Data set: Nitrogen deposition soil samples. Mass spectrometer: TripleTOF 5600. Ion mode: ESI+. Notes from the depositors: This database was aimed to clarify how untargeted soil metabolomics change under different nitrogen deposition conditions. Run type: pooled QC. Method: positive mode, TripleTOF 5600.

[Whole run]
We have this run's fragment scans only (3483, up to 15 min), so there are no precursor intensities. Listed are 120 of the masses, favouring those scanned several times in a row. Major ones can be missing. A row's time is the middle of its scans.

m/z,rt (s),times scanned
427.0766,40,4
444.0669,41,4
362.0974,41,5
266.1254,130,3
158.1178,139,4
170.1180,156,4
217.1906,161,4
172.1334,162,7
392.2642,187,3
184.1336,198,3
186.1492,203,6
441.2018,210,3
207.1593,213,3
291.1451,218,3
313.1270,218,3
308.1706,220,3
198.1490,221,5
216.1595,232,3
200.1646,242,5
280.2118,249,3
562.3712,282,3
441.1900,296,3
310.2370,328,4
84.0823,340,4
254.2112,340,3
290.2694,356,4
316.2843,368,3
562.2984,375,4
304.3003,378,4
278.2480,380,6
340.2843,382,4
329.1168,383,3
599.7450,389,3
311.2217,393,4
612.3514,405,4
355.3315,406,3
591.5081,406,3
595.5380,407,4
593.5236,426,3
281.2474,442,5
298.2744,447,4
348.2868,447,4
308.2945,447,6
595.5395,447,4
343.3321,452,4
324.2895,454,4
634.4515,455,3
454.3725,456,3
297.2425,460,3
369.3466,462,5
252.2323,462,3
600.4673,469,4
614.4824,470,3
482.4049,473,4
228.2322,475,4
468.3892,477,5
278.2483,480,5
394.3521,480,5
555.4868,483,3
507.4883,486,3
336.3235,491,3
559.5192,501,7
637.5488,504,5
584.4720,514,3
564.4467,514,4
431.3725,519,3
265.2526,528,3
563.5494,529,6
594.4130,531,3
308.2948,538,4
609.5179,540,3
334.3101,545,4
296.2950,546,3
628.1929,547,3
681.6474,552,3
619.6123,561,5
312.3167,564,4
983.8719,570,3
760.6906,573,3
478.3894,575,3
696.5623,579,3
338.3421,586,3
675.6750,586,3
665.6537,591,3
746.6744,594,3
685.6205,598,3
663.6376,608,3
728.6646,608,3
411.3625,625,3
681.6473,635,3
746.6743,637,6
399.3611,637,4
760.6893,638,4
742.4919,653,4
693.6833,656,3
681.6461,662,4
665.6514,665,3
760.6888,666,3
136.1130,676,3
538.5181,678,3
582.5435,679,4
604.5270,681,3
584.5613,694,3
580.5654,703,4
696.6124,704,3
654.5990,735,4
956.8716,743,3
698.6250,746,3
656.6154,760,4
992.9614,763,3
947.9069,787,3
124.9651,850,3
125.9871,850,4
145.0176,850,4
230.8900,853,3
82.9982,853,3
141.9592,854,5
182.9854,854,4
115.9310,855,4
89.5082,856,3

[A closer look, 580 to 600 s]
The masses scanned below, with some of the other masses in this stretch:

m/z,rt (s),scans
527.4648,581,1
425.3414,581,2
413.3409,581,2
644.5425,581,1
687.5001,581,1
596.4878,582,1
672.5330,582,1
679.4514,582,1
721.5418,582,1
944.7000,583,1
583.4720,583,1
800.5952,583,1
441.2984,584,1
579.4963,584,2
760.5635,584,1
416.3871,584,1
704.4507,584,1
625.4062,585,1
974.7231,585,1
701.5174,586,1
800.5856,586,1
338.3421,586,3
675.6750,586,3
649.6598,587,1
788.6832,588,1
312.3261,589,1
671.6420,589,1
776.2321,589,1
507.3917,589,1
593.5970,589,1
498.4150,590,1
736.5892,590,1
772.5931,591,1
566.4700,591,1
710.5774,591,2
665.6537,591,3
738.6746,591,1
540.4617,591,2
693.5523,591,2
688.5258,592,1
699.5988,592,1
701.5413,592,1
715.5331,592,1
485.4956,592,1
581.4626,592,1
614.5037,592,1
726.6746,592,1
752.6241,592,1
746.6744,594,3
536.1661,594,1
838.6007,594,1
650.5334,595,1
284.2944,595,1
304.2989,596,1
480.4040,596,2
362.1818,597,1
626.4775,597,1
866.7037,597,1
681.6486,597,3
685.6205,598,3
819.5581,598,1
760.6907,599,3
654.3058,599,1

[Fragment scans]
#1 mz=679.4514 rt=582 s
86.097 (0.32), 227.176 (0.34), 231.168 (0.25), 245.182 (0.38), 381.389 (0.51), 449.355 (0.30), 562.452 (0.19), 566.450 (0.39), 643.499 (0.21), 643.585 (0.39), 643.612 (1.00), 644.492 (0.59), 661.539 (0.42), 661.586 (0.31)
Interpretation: Small ions: 86.097 C5H12N+. Often a marker: 86.097 (leucine or isoleucine immonium); isomers are possible.

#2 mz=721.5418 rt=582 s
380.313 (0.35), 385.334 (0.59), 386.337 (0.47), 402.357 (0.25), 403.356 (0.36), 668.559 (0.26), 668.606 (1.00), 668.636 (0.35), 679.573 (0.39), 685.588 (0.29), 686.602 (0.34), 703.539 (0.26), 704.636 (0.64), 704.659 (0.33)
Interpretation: Losses from the precursor: H2O to 703.539.

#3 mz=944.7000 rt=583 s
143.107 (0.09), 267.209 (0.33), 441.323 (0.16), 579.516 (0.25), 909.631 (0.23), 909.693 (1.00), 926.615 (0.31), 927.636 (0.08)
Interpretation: C52H98NO13+; most likely C52H97NO13 as [M+H]+. No structure assigned. A better scan would help confirm this. Estimated probability 0.71.
Peak formulas, by exact mass:
  m/z 441.323 C25H45O6+
  m/z 267.209 C20H27+
  m/z 143.107 C8H15O2+

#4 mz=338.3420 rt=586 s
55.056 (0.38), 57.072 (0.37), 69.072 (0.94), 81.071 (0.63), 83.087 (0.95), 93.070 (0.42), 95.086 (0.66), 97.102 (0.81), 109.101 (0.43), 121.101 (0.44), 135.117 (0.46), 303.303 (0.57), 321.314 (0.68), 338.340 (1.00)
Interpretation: Ion formula C22H44NO+; adduct and structure open. Estimated probability 1.00. Likely class: Fatty Acyls.
Peak formulas, by exact mass:
  m/z 338.340 C22H44NO+ precursor
  m/z 321.314 C22H41O+
  m/z 303.303 C22H39+
  m/z 135.117 C10H15+
  m/z 121.101 C9H13+
  m/z 109.101 C8H13+
  m/z 97.102 C7H13+
  m/z 95.086 C7H11+
  m/z 93.070 C7H9+
  m/z 83.087 C6H11+
  m/z 81.071 C6H9+
  m/z 69.072 C5H9+
  m/z 57.072 C4H9+

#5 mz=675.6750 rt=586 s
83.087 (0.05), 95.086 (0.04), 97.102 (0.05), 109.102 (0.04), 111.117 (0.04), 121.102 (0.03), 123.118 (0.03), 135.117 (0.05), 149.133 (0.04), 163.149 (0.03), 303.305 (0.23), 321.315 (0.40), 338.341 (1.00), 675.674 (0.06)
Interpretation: Ion formula C44H87N2O2+; adduct and structure open. Estimated probability 0.98.
Peak formulas, by exact mass:
  m/z 675.674 C44H87N2O2+ precursor
  m/z 338.341 C22H44NO+
  m/z 321.315 C22H41O+
  m/z 149.133 C11H17+
  m/z 135.117 C10H15+
  m/z 97.102 C7H13+
  m/z 83.087 C6H11+

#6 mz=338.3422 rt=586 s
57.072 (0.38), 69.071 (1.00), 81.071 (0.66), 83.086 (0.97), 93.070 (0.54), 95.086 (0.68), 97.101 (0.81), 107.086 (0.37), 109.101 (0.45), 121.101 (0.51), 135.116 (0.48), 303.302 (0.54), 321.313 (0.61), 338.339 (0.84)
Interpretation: Ion formula C22H44NO+; adduct and structure open. Estimated probability 1.00. Likely class: Fatty Acyls.
Peak formulas, by exact mass:
  m/z 338.339 C22H44NO+ precursor
  m/z 321.313 C22H41O+
  m/z 135.116 C10H15+
  m/z 121.101 C9H13+
  m/z 109.101 C8H13+
  m/z 107.086 C8H11+
  m/z 97.101 C7H13+
  m/z 95.086 C7H11+
  m/z 93.070 C7H9+
  m/z 83.086 C6H11+
  m/z 81.071 C6H9+
  m/z 69.071 C5H9+

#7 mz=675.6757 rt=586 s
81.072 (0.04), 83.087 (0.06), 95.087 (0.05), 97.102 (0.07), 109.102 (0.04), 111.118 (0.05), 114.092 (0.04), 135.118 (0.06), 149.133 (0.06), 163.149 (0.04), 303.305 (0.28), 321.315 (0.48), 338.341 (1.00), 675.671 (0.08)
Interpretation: Ion formula C44H87N2O2+; adduct and structure open. Estimated probability 0.98.
Peak formulas, by exact mass:
  m/z 675.671 C44H87N2O2+ precursor
  m/z 338.341 C22H44NO+
  m/z 321.315 C22H41O+
  m/z 149.133 C11H17+
  m/z 135.118 C10H15+
  m/z 111.118 C8H15+
  m/z 109.102 C8H13+
  m/z 97.102 C7H13+
  m/z 95.087 C7H11+
  m/z 83.087 C6H11+

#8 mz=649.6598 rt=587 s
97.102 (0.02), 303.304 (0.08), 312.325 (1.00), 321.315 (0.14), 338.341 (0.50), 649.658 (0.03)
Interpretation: Best ion formula, uncertain: C42H85N2O2+. Estimated probability 0.62.
Peak formulas, by exact mass:
  m/z 649.658 C42H85N2O2+ precursor
  m/z 338.341 C22H44NO+
  m/z 321.315 C22H41O+
  m/z 312.325 C20H42NO+

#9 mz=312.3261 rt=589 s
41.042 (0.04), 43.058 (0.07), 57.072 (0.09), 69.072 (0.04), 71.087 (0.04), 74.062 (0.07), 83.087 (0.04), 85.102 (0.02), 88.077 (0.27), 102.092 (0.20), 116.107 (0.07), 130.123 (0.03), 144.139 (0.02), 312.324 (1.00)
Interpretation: Tentatively Icosanamide, CCCCCCCCCCCCCCCCCCCC(N)=O or a related isomer (C20H41NO, [M+H]+). Estimated probability 0.52. Likely class: Fatty Acyls.
Structure candidates for C20H41NO [M+H]+, most likely first:
  Icosanamide, CCCCCCCCCCCCCCCCCCCC(N)=O, p=0.35
  other, p=0.65
Peak formulas, by exact mass:
  m/z 312.324 C20H42NO+ precursor
  m/z 144.139 C8H18NO+
  m/z 130.123 C7H16NO+
  m/z 116.107 C6H14NO+
  m/z 102.092 C5H12NO+
  m/z 88.077 C4H10NO+
  m/z 85.102 C6H13+
  m/z 83.087 C6H11+
  m/z 74.062 C3H8NO+
  m/z 71.087 C5H11+
  m/z 69.072 C5H9+

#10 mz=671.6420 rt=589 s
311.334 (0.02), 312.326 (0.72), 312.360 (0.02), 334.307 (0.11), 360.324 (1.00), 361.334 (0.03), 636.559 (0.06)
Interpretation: Best ion formula, uncertain: C42H84N2NaO2+. Estimated probability 0.65.
Structure candidates for C42H84N2O2 [M+Na]+, most likely first:
  N-[1-(icosanoylamino)ethyl]icosanamide, CCCCCCCCCCCCCCCCCCCC(=O)NC(C)NC(=O)CCCCCCCCCCCCCCCCCCC, p=0.46
  other, p=0.54
Peak formulas, by exact mass:
  m/z 334.307 C20H41NNaO+
  m/z 312.326 C20H42NO+

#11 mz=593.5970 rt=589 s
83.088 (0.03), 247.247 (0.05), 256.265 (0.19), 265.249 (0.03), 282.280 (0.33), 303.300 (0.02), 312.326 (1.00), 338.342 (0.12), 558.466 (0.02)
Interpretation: Formula candidates: C38H77N2O2+, score 0.58. Top candidate: [M+H]+ of C38H76N2O2. Under C38H77N2O2+: peaks explained: 338.342 C22H44NO+, 312.326 C20H42NO+, 282.280 C18H36NO+, 256.265 C16H34NO+.

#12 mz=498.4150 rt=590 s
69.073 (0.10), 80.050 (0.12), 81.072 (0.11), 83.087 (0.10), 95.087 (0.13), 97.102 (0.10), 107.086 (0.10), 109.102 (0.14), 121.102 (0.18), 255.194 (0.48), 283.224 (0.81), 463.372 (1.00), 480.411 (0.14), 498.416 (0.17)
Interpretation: Ion formula C29H56NO5+; adduct and structure open.

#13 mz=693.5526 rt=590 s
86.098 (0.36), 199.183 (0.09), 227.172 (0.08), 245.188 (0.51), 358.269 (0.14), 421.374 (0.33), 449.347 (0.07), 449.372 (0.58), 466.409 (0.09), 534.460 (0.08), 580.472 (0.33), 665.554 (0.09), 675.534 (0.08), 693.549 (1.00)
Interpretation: Best ion formula, uncertain: C39H73N4O6+. Estimated probability 0.68.
Peak formulas, by exact mass:
  m/z 693.549 C39H73N4O6+ precursor
  m/z 665.554 C38H73N4O5+
  m/z 534.460 C32H60N3O3+
  m/z 449.347 C25H45N4O3+
  m/z 421.374 C21H49N4O4+
  m/z 358.269 C18H36N3O4+
  m/z 245.188 C12H25N2O3+
  m/z 199.183 C11H23N2O+
  m/z 86.098 C5H12N+

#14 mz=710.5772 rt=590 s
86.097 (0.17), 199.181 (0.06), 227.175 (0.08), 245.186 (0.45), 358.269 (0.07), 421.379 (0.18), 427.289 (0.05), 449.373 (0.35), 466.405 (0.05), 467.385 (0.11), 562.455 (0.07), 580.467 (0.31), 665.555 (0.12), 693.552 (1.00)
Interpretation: Best ion formula, uncertain: C39H76N5O6+. Estimated probability 0.65.
Peak formulas, by exact mass:
  m/z 693.552 C39H73N4O6+
  m/z 665.555 C38H73N4O5+
  m/z 466.405 C27H52N3O3+
  m/z 427.289 C21H39N4O5+
  m/z 358.269 C18H36N3O4+
  m/z 245.186 C12H25N2O3+
  m/z 227.175 C12H23N2O2+
  m/z 199.181 C11H23N2O+
  m/z 86.097 C5H12N+

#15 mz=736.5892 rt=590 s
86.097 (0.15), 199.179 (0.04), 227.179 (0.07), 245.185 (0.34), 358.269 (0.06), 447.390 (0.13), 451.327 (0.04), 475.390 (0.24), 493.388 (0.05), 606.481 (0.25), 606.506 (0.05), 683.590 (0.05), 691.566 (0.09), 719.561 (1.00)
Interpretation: Losses from the precursor: NH3 to 719.561. Small ions: 86.097 C5H12N+.

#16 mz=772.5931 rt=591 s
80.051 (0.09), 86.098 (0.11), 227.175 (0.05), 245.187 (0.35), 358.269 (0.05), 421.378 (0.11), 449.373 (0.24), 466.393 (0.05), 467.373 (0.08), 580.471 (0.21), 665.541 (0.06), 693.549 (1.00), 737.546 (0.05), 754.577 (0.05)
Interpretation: Small ions: 86.098 C5H12N+, 80.051 C5H6N+.

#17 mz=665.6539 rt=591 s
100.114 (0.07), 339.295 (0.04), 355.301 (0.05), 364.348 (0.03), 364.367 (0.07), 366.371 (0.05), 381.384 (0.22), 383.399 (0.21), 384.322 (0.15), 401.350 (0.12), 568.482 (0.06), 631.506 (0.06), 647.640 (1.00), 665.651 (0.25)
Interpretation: C42H85N2O3+; most likely C42H84N2O3 as [M+H]+. No structure assigned. Estimated probability 0.96. Likely class: Fatty Acyls.
Structure candidates for C42H84N2O3 [M+H]+, most likely first:
  CCCCCCCCCCCCCCCCCC(=O)NCCCCCCNC(=O)CCCCCCCCCCC(O)CCCCCC (in silico), p=0.16
  CCCCCCCCCCCCCCCCCC(=O)NCCCCCCNC(=O)CC(O)CCCCCCCCCCCCCCC (in silico), p=0.04
  other, p=0.80
Peak formulas, by exact mass:
  m/z 665.651 C42H85N2O3+ precursor
  m/z 647.640 C42H83N2O2+
  m/z 383.399 C24H51N2O+
  m/z 381.384 C24H49N2O+
  m/z 366.371 C24H48NO+
  m/z 100.114 C6H14N+

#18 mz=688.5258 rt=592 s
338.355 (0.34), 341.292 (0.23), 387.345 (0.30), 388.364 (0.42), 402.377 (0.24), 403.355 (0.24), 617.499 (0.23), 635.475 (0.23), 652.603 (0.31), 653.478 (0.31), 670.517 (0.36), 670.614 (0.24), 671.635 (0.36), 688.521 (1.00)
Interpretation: Losses from the precursor: H2O to 670.517.

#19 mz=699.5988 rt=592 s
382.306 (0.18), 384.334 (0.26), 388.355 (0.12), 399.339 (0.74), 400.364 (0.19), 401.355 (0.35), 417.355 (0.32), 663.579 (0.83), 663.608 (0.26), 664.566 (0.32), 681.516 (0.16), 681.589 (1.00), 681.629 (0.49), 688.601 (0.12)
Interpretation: Losses from the precursor: H2O to 681.589, H2O + NH3 to 664.566, 2 H2O to 663.579.

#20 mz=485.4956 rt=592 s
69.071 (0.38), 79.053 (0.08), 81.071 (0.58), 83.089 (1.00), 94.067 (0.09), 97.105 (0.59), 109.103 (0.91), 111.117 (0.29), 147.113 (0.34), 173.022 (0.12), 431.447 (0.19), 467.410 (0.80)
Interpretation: Small ions: 111.117 C8H15+, 109.103 C8H13+, 94.067 C6H8N+, 81.071 C6H9+, 69.071 C5H9+.

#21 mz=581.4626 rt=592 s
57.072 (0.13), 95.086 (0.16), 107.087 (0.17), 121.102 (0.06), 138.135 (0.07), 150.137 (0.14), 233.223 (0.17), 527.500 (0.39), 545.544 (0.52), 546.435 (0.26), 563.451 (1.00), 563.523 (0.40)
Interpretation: Losses from the precursor: H2O to 563.451. Small ions: 107.087 C8H11+, 95.086 C7H11+, 57.072 C4H9+.

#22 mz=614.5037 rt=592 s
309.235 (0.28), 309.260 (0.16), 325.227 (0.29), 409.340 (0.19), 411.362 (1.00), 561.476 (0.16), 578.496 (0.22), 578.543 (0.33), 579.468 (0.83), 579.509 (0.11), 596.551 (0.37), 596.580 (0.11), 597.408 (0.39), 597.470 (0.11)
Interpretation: Losses from the precursor: H2O + NH3 to 579.468.

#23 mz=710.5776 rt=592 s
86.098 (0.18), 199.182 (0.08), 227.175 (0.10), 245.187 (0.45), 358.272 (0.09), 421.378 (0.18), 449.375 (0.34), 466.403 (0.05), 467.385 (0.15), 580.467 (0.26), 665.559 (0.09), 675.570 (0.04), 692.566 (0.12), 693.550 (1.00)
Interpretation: Best ion formula, uncertain: C39H76N5O6+. Estimated probability 0.65.
Peak formulas, by exact mass:
  m/z 693.550 C39H73N4O6+
  m/z 692.566 C39H74N5O5+
  m/z 665.559 C38H73N4O5+
  m/z 245.187 C12H25N2O3+
  m/z 227.175 C12H23N2O2+
  m/z 199.182 C11H23N2O+
  m/z 86.098 C5H12N+

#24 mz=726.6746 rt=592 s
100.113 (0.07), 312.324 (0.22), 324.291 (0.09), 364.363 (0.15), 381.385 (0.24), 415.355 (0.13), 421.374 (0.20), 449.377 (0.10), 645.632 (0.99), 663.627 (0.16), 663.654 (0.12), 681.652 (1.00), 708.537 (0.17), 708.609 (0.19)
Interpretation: Losses from the precursor: CH3NO to 681.652. Small ions: 100.113 C6H14N+.

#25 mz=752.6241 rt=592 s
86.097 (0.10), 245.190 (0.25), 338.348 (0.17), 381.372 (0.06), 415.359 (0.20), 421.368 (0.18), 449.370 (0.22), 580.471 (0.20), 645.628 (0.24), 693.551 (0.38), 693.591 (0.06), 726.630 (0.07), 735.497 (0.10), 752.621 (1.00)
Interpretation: Losses from the precursor: C3H9N to 693.551. Small ions: 86.097 C5H12N+. Often a marker: 86.097 (leucine or isoleucine immonium); isomers are possible.

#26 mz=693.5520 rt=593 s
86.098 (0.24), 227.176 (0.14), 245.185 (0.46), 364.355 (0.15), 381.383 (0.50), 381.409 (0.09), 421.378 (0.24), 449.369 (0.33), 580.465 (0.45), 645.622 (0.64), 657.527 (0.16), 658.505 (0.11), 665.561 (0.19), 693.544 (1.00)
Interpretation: Losses from the precursor: CO to 665.561, 2 H2O to 657.527. Small ions: 86.098 C5H12N+. Often a marker: 86.098 (leucine or isoleucine immonium); isomers are possible.

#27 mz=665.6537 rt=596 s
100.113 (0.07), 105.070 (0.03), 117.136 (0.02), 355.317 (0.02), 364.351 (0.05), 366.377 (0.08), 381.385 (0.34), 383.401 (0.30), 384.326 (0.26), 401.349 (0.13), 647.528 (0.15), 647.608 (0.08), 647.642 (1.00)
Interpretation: C42H85N2O3+; most likely C42H84N2O3 as [M+H]+. No structure assigned. Estimated probability 0.92. Likely class: Fatty Acyls.
Structure candidates for C42H84N2O3 [M+H]+, most likely first:
  CCCCCCCCCCCCCCCCCC(=O)NCCCCCCNC(=O)CCCCCCCCCCC(O)CCCCCC (in silico), p=0.09
  CCCCCCCCCCCCCCCCCC(=O)NCCCCCCNC(=O)CC(O)CCCCCCCCCCCCCCC (in silico), p=0.04
  other, p=0.87
Peak formulas, by exact mass:
  m/z 647.642 C42H83N2O2+
  m/z 383.401 C24H51N2O+
  m/z 381.385 C24H49N2O+
  m/z 366.377 C24H48NO+
  m/z 100.113 C6H14N+

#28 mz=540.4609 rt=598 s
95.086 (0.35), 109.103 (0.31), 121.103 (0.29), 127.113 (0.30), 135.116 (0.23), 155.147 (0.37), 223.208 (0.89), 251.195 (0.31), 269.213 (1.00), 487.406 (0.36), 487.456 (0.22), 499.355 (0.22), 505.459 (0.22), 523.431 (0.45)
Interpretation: Best ion formula, uncertain: C32H62NO5+. Estimated probability 0.63.
Peak formulas, by exact mass:
  m/z 523.431 C32H59O5+
  m/z 269.213 C16H29O3+
  m/z 223.208 C15H27O+
  m/z 135.116 C10H15+
  m/z 127.113 C8H15O+
  m/z 121.103 C9H13+
  m/z 109.103 C8H13+
  m/z 95.086 C7H11+

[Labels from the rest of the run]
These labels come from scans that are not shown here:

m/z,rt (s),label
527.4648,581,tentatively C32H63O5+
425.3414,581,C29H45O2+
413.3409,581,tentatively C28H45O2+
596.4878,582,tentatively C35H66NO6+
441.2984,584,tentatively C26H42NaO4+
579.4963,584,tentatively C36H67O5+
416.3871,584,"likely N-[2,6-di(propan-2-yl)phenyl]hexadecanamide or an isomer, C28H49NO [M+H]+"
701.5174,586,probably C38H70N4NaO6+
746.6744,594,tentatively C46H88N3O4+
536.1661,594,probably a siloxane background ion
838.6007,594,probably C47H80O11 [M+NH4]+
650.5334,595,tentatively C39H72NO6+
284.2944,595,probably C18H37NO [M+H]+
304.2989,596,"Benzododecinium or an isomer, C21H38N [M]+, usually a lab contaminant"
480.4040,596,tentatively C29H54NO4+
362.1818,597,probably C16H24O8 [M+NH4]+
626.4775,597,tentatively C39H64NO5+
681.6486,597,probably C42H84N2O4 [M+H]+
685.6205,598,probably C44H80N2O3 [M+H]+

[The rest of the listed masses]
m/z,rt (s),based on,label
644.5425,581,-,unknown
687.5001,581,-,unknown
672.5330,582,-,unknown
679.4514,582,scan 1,unknown
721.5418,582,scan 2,unknown
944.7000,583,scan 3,probably C52H97NO13 [M+H]+
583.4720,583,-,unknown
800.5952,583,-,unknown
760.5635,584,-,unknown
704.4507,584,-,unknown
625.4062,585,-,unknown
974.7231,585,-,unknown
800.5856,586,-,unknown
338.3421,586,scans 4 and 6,C22H44NO+
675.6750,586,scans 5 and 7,C44H87N2O2+
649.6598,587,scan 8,tentatively C42H85N2O2+
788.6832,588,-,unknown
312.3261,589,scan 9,"tentatively Icosanamide or an isomer, C20H41NO [M+H]+"
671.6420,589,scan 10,tentatively C42H84N2NaO2+
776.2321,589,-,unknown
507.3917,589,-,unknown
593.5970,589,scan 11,unknown
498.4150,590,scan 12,probably C29H56NO5+
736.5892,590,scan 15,unknown
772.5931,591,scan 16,unknown
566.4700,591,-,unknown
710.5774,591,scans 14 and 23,tentatively C39H76N5O6+
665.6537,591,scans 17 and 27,probably C42H84N2O3 [M+H]+
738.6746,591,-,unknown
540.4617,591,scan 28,tentatively C32H62NO5+
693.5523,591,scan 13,tentatively C39H73N4O6+
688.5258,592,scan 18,unknown
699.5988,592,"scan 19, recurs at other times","unknown (perhaps background, or a peak's tail)"
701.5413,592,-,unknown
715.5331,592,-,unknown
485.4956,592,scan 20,unknown
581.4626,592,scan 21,unknown
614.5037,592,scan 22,unknown
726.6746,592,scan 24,unknown
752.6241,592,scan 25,unknown
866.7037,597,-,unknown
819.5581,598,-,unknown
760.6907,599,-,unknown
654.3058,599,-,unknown